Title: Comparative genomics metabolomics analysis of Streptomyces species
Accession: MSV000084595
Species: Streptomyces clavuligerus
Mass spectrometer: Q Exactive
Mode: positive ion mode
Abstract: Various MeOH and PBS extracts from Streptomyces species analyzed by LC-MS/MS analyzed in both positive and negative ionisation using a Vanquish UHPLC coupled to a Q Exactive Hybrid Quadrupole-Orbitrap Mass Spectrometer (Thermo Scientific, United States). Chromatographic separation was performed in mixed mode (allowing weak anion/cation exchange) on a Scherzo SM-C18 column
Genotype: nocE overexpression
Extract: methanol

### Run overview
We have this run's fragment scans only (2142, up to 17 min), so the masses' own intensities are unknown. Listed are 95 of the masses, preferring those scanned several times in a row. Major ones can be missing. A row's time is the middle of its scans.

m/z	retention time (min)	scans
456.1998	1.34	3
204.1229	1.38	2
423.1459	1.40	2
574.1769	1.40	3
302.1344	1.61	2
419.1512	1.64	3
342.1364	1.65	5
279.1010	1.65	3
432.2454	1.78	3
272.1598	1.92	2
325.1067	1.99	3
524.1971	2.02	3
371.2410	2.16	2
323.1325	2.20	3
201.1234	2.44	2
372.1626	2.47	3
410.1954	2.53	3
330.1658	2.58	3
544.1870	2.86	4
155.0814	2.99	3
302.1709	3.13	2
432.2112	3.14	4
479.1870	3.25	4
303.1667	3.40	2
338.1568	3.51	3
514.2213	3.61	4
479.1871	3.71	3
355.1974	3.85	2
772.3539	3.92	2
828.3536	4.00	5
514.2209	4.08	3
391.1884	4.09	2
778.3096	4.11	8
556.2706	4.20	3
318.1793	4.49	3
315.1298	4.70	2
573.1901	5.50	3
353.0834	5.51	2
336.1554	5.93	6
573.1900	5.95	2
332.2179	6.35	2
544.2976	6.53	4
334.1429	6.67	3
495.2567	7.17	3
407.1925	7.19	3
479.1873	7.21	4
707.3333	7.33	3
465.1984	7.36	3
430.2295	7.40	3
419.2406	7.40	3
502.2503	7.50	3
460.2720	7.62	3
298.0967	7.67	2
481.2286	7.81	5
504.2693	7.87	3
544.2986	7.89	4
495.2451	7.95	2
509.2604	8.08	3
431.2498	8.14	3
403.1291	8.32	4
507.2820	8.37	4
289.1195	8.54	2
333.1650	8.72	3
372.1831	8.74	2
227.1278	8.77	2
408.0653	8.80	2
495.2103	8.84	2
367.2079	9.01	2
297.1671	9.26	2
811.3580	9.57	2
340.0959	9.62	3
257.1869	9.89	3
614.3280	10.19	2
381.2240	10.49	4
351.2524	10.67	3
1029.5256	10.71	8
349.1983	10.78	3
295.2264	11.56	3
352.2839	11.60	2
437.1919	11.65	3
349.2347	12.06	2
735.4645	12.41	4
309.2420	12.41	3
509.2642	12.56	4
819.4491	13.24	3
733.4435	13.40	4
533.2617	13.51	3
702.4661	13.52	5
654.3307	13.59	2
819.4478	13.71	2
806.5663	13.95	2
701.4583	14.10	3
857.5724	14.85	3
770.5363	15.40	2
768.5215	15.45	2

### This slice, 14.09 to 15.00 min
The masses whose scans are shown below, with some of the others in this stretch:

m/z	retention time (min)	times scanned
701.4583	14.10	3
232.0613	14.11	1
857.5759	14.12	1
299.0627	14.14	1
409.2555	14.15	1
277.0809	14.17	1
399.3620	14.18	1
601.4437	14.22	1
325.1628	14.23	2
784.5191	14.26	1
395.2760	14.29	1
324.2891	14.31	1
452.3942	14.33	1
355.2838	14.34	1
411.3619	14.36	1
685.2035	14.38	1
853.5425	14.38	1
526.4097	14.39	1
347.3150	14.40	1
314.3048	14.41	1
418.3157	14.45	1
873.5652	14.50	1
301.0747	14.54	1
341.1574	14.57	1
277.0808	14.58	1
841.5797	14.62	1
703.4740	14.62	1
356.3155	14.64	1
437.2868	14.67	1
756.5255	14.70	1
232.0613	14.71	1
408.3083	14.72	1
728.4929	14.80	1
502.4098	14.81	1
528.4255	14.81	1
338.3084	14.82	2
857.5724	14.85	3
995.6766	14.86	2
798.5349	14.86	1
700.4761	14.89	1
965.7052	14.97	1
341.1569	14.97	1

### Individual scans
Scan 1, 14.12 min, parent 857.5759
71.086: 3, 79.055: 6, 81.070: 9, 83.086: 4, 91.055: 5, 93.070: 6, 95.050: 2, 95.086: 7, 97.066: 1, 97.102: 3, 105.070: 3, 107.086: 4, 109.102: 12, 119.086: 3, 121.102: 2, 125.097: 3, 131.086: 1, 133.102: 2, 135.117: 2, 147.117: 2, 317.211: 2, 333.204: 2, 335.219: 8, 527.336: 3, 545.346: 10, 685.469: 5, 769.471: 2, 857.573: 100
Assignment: Low-mass fragments fit 147.117 C11H15+, 135.117 C10H15+, 133.102 C10H13+, 131.086 C10H11+, 125.097 C8H13O+, 121.102 C9H13+, 119.086 C9H11+, 109.102 C8H13+, 107.086 C8H11+, 105.070 C8H9+, 97.102 C7H13+, 95.086 C7H11+, 95.050 C6H7O+, 93.070 C7H9+, 91.055 C7H7+, 83.086 C6H11+, 81.070 C6H9+, 79.055 C6H7+. Commonly read as 91.055 (benzyl or tropylium), though other structures fit.

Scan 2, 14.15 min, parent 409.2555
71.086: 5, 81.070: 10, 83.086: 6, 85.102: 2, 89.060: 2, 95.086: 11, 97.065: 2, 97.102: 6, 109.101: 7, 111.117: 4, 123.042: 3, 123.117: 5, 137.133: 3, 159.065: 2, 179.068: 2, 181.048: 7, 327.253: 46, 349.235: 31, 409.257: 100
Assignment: C21H38NaO6+; most likely C21H38O6 as [M+Na]+. No structure assigned. (p = 0.80).
Fragment ions:
409.257 precursor
349.235 C19H34NaO4+ (C2H4O2 lost)
327.253 C19H35O4+ (C2H3NaO2 lost)
181.048 C7H10NaO4+
179.068 C8H12NaO3+
159.065 C7H11O4+
137.133 C10H17+
123.117 C9H15+
123.042 C5H8NaO2+
111.117 C8H15+
109.101 C8H13+
97.102 C7H13+
97.065 C6H9O+
95.086 C7H11+
85.102 C6H13+
83.086 C6H11+
81.070 C6H9+
71.086 C5H11+

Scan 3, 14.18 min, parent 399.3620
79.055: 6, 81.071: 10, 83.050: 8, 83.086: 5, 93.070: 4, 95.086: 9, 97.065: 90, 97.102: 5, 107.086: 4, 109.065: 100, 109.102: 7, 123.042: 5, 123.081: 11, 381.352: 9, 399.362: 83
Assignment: Tentatively campest-4-en-3-one, CC(C)C(C)CCC(C)C1CCC2C3CCC4=CC(=O)CCC4(C)C3CCC12C (C28H46O, [M+H]+). (p = 0.70). Class: Steroids and steroid derivatives.
Fragment ions:
399.362 precursor
381.352 C28H45+ (H2O lost)
123.081 C8H11O+
109.102 C8H13+
109.065 C7H9O+
107.086 C8H11+
97.102 C7H13+
97.065 C6H9O+
95.086 C7H11+
93.070 C7H9+
83.086 C6H11+
83.050 C5H7O+
81.071 C6H9+
79.055 C6H7+
Possible structures for C28H46O [M+H]+ (probability):
campest-4-en-3-one, CC(C)C(C)CCC(C)C1CCC2C3CCC4=CC(=O)CCC4(C)C3CCC12C, p=0.70
CCC(C)CCCC(C)C1CCC2C3CCC4=CC(=O)CCC4(C)C3CCC12C, p=0.03
none of these, p=0.27

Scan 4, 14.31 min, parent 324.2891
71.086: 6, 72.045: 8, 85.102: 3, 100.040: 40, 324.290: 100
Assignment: Ion formula C20H38NO2+; adduct and structure open. (p = 0.99).
Fragment ions:
324.290 precursor
100.040 C4H6NO2+
85.102 C6H13+
72.045 C3H6NO+
71.086 C5H11+
Possible structures (probability):
4-(hexadecylamino)-4-oxobutanoic acid, CCCCCCCCCCCCCCCCNC(=O)CCC(=O)O as [M+H-H2O]+, p=0.24
1-hexadecylpyrrole-2,5-diol, CCCCCCCCCCCCCCCCn1c(O)ccc1O as [M+H]+, p=0.05
none of these, p=0.71

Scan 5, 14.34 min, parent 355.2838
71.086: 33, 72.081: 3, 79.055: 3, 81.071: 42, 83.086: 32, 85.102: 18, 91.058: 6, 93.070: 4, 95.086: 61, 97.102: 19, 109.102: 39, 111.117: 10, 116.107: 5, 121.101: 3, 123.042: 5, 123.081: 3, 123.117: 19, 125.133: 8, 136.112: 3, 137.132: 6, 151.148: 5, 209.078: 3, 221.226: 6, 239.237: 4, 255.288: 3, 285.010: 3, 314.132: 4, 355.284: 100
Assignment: C21H39O4+; most likely C21H38O4 as [M+H]+. No structure assigned. (p = 0.84).
Fragment ions:
355.284 precursor
239.237 C16H31O+ (C5H8O3 lost)
151.148 C11H19+
137.132 C10H17+
125.133 C9H17+
123.117 C9H15+
123.081 C8H11O+
121.101 C9H13+
111.117 C8H15+
109.102 C8H13+
97.102 C7H13+
95.086 C7H11+
93.070 C7H9+
85.102 C6H13+
83.086 C6H11+
81.071 C6H9+
79.055 C6H7+
71.086 C5H11+

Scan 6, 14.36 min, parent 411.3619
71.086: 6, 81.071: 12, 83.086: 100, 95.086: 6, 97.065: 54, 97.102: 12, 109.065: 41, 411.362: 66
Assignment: Ion formula C29H47O+; adduct and structure open. (p = 1.00).
Fragment ions:
411.362 precursor
109.065 C7H9O+
97.102 C7H13+
97.065 C6H9O+
95.086 C7H11+
83.086 C6H11+
81.071 C6H9+
71.086 C5H11+

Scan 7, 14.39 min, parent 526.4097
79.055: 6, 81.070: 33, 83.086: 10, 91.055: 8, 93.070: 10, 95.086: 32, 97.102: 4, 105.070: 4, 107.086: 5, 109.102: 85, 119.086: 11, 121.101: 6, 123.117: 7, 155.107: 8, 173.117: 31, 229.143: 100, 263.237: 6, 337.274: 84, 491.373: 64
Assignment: Ion formula C30H56NO6+; adduct and structure open. (p = 1.00).
Fragment ions:
491.373 C30H51O5+ (H2O + NH3 lost)
337.274 C21H37O3+ (C9H19NO3 lost)
263.237 C18H31O+
229.143 C12H21O4+
173.117 C9H17O3+
155.107 C9H15O2+
123.117 C9H15+
121.101 C9H13+
119.086 C9H11+
109.102 C8H13+
107.086 C8H11+
105.070 C8H9+
97.102 C7H13+
95.086 C7H11+
93.070 C7H9+
91.055 C7H7+
83.086 C6H11+
81.070 C6H9+
79.055 C6H7+

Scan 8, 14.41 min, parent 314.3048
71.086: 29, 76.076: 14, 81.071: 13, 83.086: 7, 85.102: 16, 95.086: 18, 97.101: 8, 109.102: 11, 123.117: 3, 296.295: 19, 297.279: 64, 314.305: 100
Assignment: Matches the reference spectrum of Heptadecanoyl Ethanolamide. Formula C19H39NO2, ion [M+H]+, structure CCCCCCCCCCCCCCCCC(=O)NCCO. Shorthand NAE 17:0. The spectrum does not place double bonds or branches. Class: Organonitrogen compounds.
Fragment ions:
314.305 precursor
297.279 C19H37O2+ (NH3 lost)
296.295 C19H38NO+ (H2O lost)
123.117 C9H15+
109.102 C8H13+
97.101 C7H13+
95.086 C7H11+
85.102 C6H13+
83.086 C6H11+
81.071 C6H9+
71.086 C5H11+

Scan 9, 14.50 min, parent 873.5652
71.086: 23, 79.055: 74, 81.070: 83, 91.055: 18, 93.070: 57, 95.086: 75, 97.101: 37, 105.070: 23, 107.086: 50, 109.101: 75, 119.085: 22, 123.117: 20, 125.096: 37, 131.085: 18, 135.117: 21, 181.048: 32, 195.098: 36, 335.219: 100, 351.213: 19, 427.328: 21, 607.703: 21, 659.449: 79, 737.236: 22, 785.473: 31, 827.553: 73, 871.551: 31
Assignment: Low-mass fragments fit 135.117 C10H15+, 125.096 C8H13O+, 123.117 C9H15+, 119.085 C9H11+, 109.101 C8H13+, 107.086 C8H11+, 105.070 C8H9+, 97.101 C7H13+, 95.086 C7H11+, 93.070 C7H9+, 91.055 C7H7+, 81.070 C6H9+, 79.055 C6H7+, 71.086 C5H11+. Commonly read as 91.055 (benzyl or tropylium), though other structures fit.

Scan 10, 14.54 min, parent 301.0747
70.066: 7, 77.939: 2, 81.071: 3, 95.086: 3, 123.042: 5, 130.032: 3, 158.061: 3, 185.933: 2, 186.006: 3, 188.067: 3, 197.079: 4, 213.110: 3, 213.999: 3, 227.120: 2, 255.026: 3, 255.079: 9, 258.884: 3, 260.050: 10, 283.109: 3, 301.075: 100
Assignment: Low-mass fragments fit 95.086 C7H11+, 81.071 C6H9+, 70.066 C4H8N+. Commonly read as 70.066 (proline immonium), though other structures fit.

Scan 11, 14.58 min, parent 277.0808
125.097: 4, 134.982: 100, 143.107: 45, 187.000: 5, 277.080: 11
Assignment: C9H19NaO6P+; most likely C9H19O6P as [M+Na]+. No structure assigned. (p = 0.83).
Fragment ions:
277.080 precursor
143.107 C8H15O2+ (CH4NaO4P lost)
134.982 CH5NaO4P+ (C8H14O2 lost)
125.097 C8H13O+

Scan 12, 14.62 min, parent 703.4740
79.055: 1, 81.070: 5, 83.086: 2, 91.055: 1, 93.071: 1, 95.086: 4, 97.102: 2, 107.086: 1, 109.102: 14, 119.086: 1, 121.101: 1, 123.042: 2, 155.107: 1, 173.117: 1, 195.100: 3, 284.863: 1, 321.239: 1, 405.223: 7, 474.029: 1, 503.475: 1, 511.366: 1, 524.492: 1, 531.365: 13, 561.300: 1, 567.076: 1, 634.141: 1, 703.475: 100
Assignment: Low-mass fragments fit 173.117 C9H17O3+, 155.107 C9H15O2+, 121.101 C9H13+, 119.086 C9H11+, 109.102 C8H13+, 107.086 C8H11+, 95.086 C7H11+, 91.055 C7H7+, 83.086 C6H11+, 81.070 C6H9+, 79.055 C6H7+.

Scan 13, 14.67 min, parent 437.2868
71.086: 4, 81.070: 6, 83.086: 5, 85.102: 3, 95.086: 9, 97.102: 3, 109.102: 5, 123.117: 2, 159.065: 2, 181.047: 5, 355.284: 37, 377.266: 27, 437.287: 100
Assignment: Tentative composition C23H42NaO6+.
Fragment ions:
437.287 precursor
377.266 C21H38NaO4+ (C2H4O2 lost)
355.284 C21H39O4+ (C2H3NaO2 lost)
181.047 C7H10NaO4+
159.065 C7H11O4+
123.117 C9H15+
109.102 C8H13+
97.102 C7H13+
95.086 C7H11+
85.102 C6H13+
83.086 C6H11+
81.070 C6H9+
71.086 C5H11+

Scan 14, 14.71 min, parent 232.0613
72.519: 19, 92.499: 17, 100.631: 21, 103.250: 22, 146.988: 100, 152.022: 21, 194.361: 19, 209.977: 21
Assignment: Tentative composition C7H15NNaO4S+. Much of the strong signal is not assigned to this ion.

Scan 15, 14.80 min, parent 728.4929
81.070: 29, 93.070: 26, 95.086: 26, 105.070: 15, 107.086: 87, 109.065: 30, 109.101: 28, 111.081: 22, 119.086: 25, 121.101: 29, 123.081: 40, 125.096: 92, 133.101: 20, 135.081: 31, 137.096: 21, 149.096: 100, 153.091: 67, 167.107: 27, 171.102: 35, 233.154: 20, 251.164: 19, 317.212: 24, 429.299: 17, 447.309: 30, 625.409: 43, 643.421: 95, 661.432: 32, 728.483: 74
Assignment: C39H70NO11+; most likely C39H66O11 as [M+NH4]+. No structure assigned. (p = 0.99).
Fragment ions:
661.432 C38H61O9+
643.421 C38H59O8+
317.212 C20H29O3+
233.154 C15H21O2+
171.102 C9H15O3+
167.107 C10H15O2+
153.091 C9H13O2+
149.096 C10H13O+
137.096 C9H13O+
135.081 C9H11O+
133.101 C10H13+
125.096 C8H13O+
123.081 C8H11O+
121.101 C9H13+
119.086 C9H11+
111.081 C7H11O+
109.101 C8H13+
109.065 C7H9O+
107.086 C8H11+
105.070 C8H9+
95.086 C7H11+
93.070 C7H9+
81.070 C6H9+
Possible structures for C39H66O11 [M+NH4]+ (probability):
O-Demethylabierixin, CC(=CC(C)C(=O)O)CCC(O)CC1CC(O)C(C)C2(O1)OC(C)(C1CCC(C)(C3OC(C4OC(O)(CO)C(C)CC4C)CC3C)O1)CC2C, p=0.05
C=CCOC(=O)C(C)C(OC)C(C)C1OC2(CCC(C)(C3CCC(CC)(C4OC(C5OC(O)(CO)C(C)CC5C)CC4C)O3)O2)CC(O)C1C, p=0.04
CC1CC(C)C(O)(CO)OC1C1CC(C)C(C2(C)CCC(C3(C)CC(C)C4(OC(CC5CCC(C)C(C(C)C(=O)O)O5)CC(O)C4C)O3)O2)O1 (in silico), p=0.03
none of these, p=0.88

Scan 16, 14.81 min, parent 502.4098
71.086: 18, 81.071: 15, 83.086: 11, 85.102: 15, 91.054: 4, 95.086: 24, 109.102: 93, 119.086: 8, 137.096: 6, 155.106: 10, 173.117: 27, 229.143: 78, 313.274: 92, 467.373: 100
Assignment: Tentative composition C28H56NO6+.
Fragment ions:
467.373 C28H51O5+ (H2O + NH3 lost)
313.274 C19H37O3+ (C9H19NO3 lost)
229.143 C12H21O4+
173.117 C9H17O3+
155.106 C9H15O2+
137.096 C9H13O+
119.086 C9H11+
109.102 C8H13+
95.086 C7H11+
91.054 C7H7+
85.102 C6H13+
83.086 C6H11+
81.071 C6H9+
71.086 C5H11+

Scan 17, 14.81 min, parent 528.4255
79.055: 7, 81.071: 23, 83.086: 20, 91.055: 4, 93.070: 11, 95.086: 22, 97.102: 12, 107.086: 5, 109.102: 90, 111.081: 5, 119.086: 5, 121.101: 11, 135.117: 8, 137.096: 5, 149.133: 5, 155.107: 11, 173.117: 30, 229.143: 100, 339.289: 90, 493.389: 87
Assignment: Ion formula C30H58NO6+; adduct and structure open. (p = 1.00). Class: Glycerolipids.
Fragment ions:
493.389 C30H53O5+ (H2O + NH3 lost)
339.289 C21H39O3+ (C9H19NO3 lost)
229.143 C12H21O4+
173.117 C9H17O3+
155.107 C9H15O2+
149.133 C11H17+
137.096 C9H13O+
135.117 C10H15+
121.101 C9H13+
119.086 C9H11+
111.081 C7H11O+
109.102 C8H13+
107.086 C8H11+
97.102 C7H13+
95.086 C7H11+
93.070 C7H9+
91.055 C7H7+
83.086 C6H11+
81.071 C6H9+
79.055 C6H7+

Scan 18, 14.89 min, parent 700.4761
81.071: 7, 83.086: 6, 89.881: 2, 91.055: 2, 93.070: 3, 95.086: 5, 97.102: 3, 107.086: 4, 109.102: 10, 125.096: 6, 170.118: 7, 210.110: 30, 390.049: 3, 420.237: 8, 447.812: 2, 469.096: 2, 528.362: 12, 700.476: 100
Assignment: Low-mass fragments fit 170.118 C9H16NO2+, 125.096 C8H13O+, 109.102 C8H13+, 107.086 C8H11+, 95.086 C7H11+, 93.070 C7H9+, 91.055 C7H7+, 83.086 C6H11+.

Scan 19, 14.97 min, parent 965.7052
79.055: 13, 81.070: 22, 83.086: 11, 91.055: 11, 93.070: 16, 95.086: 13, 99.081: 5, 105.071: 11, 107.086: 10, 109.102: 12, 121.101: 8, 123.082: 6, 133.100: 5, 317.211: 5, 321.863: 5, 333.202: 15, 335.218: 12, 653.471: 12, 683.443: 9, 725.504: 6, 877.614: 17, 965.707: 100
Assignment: Low-mass fragments fit 121.101 C9H13+, 109.102 C8H13+, 107.086 C8H11+, 105.071 C8H9+, 95.086 C7H11+, 93.070 C7H9+, 91.055 C7H7+, 83.086 C6H11+, 81.070 C6H9+. Commonly read as 91.055 (benzyl or tropylium), though other structures fit.

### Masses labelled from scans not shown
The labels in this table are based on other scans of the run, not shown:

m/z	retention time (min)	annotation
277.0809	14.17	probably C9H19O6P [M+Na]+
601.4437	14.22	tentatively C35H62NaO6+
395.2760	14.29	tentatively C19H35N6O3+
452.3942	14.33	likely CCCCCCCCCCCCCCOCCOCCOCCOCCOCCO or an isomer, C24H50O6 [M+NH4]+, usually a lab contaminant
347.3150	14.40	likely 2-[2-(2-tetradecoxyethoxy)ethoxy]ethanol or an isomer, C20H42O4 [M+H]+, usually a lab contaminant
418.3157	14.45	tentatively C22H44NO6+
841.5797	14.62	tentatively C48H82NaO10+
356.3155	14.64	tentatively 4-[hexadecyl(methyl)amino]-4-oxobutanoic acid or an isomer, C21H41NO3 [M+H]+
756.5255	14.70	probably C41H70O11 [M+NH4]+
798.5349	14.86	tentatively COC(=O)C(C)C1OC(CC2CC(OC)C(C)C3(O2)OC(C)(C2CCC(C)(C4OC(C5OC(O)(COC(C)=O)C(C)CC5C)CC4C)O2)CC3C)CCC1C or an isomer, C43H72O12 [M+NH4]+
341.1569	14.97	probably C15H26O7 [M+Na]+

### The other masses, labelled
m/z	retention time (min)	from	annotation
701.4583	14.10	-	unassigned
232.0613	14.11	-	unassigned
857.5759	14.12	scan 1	unassigned
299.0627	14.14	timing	probably [M+2Na-H]+ of the molecule that gives 277.0809 (C9H19O6P)
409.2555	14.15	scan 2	probably C21H38O6 [M+Na]+
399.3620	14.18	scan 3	tentatively campest-4-en-3-one, C28H46O [M+H]+
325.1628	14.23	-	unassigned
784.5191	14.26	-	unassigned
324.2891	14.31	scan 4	C20H38NO2+
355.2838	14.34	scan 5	probably C21H38O4 [M+H]+
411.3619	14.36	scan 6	C29H47O+
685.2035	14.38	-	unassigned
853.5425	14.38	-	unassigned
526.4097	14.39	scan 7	C30H56NO6+
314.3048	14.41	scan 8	putatively Heptadecanoyl Ethanolamide or an isomer, C19H39NO2 [M+H]+
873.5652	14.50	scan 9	unassigned
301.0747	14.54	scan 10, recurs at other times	unassigned (perhaps background, or a peak's tail)
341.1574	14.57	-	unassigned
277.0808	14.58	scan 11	probably C9H19O6P [M+Na]+
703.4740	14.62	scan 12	unassigned
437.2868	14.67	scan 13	tentatively C23H42NaO6+
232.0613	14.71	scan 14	tentatively C7H15NNaO4S+ (the spectrum may be mixed)
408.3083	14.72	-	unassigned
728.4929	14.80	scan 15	probably C39H66O11 [M+NH4]+
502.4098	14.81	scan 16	tentatively C28H56NO6+
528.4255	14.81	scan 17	C30H58NO6+
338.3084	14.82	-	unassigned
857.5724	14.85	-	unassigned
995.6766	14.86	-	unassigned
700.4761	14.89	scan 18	unassigned
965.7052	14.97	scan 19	unassigned

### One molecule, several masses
- At 14.17 min, 2 masses probably come from one molecule, C9H19O6P: 277.0809 [M+Na]+ and 299.0627 [M+2Na-H]+.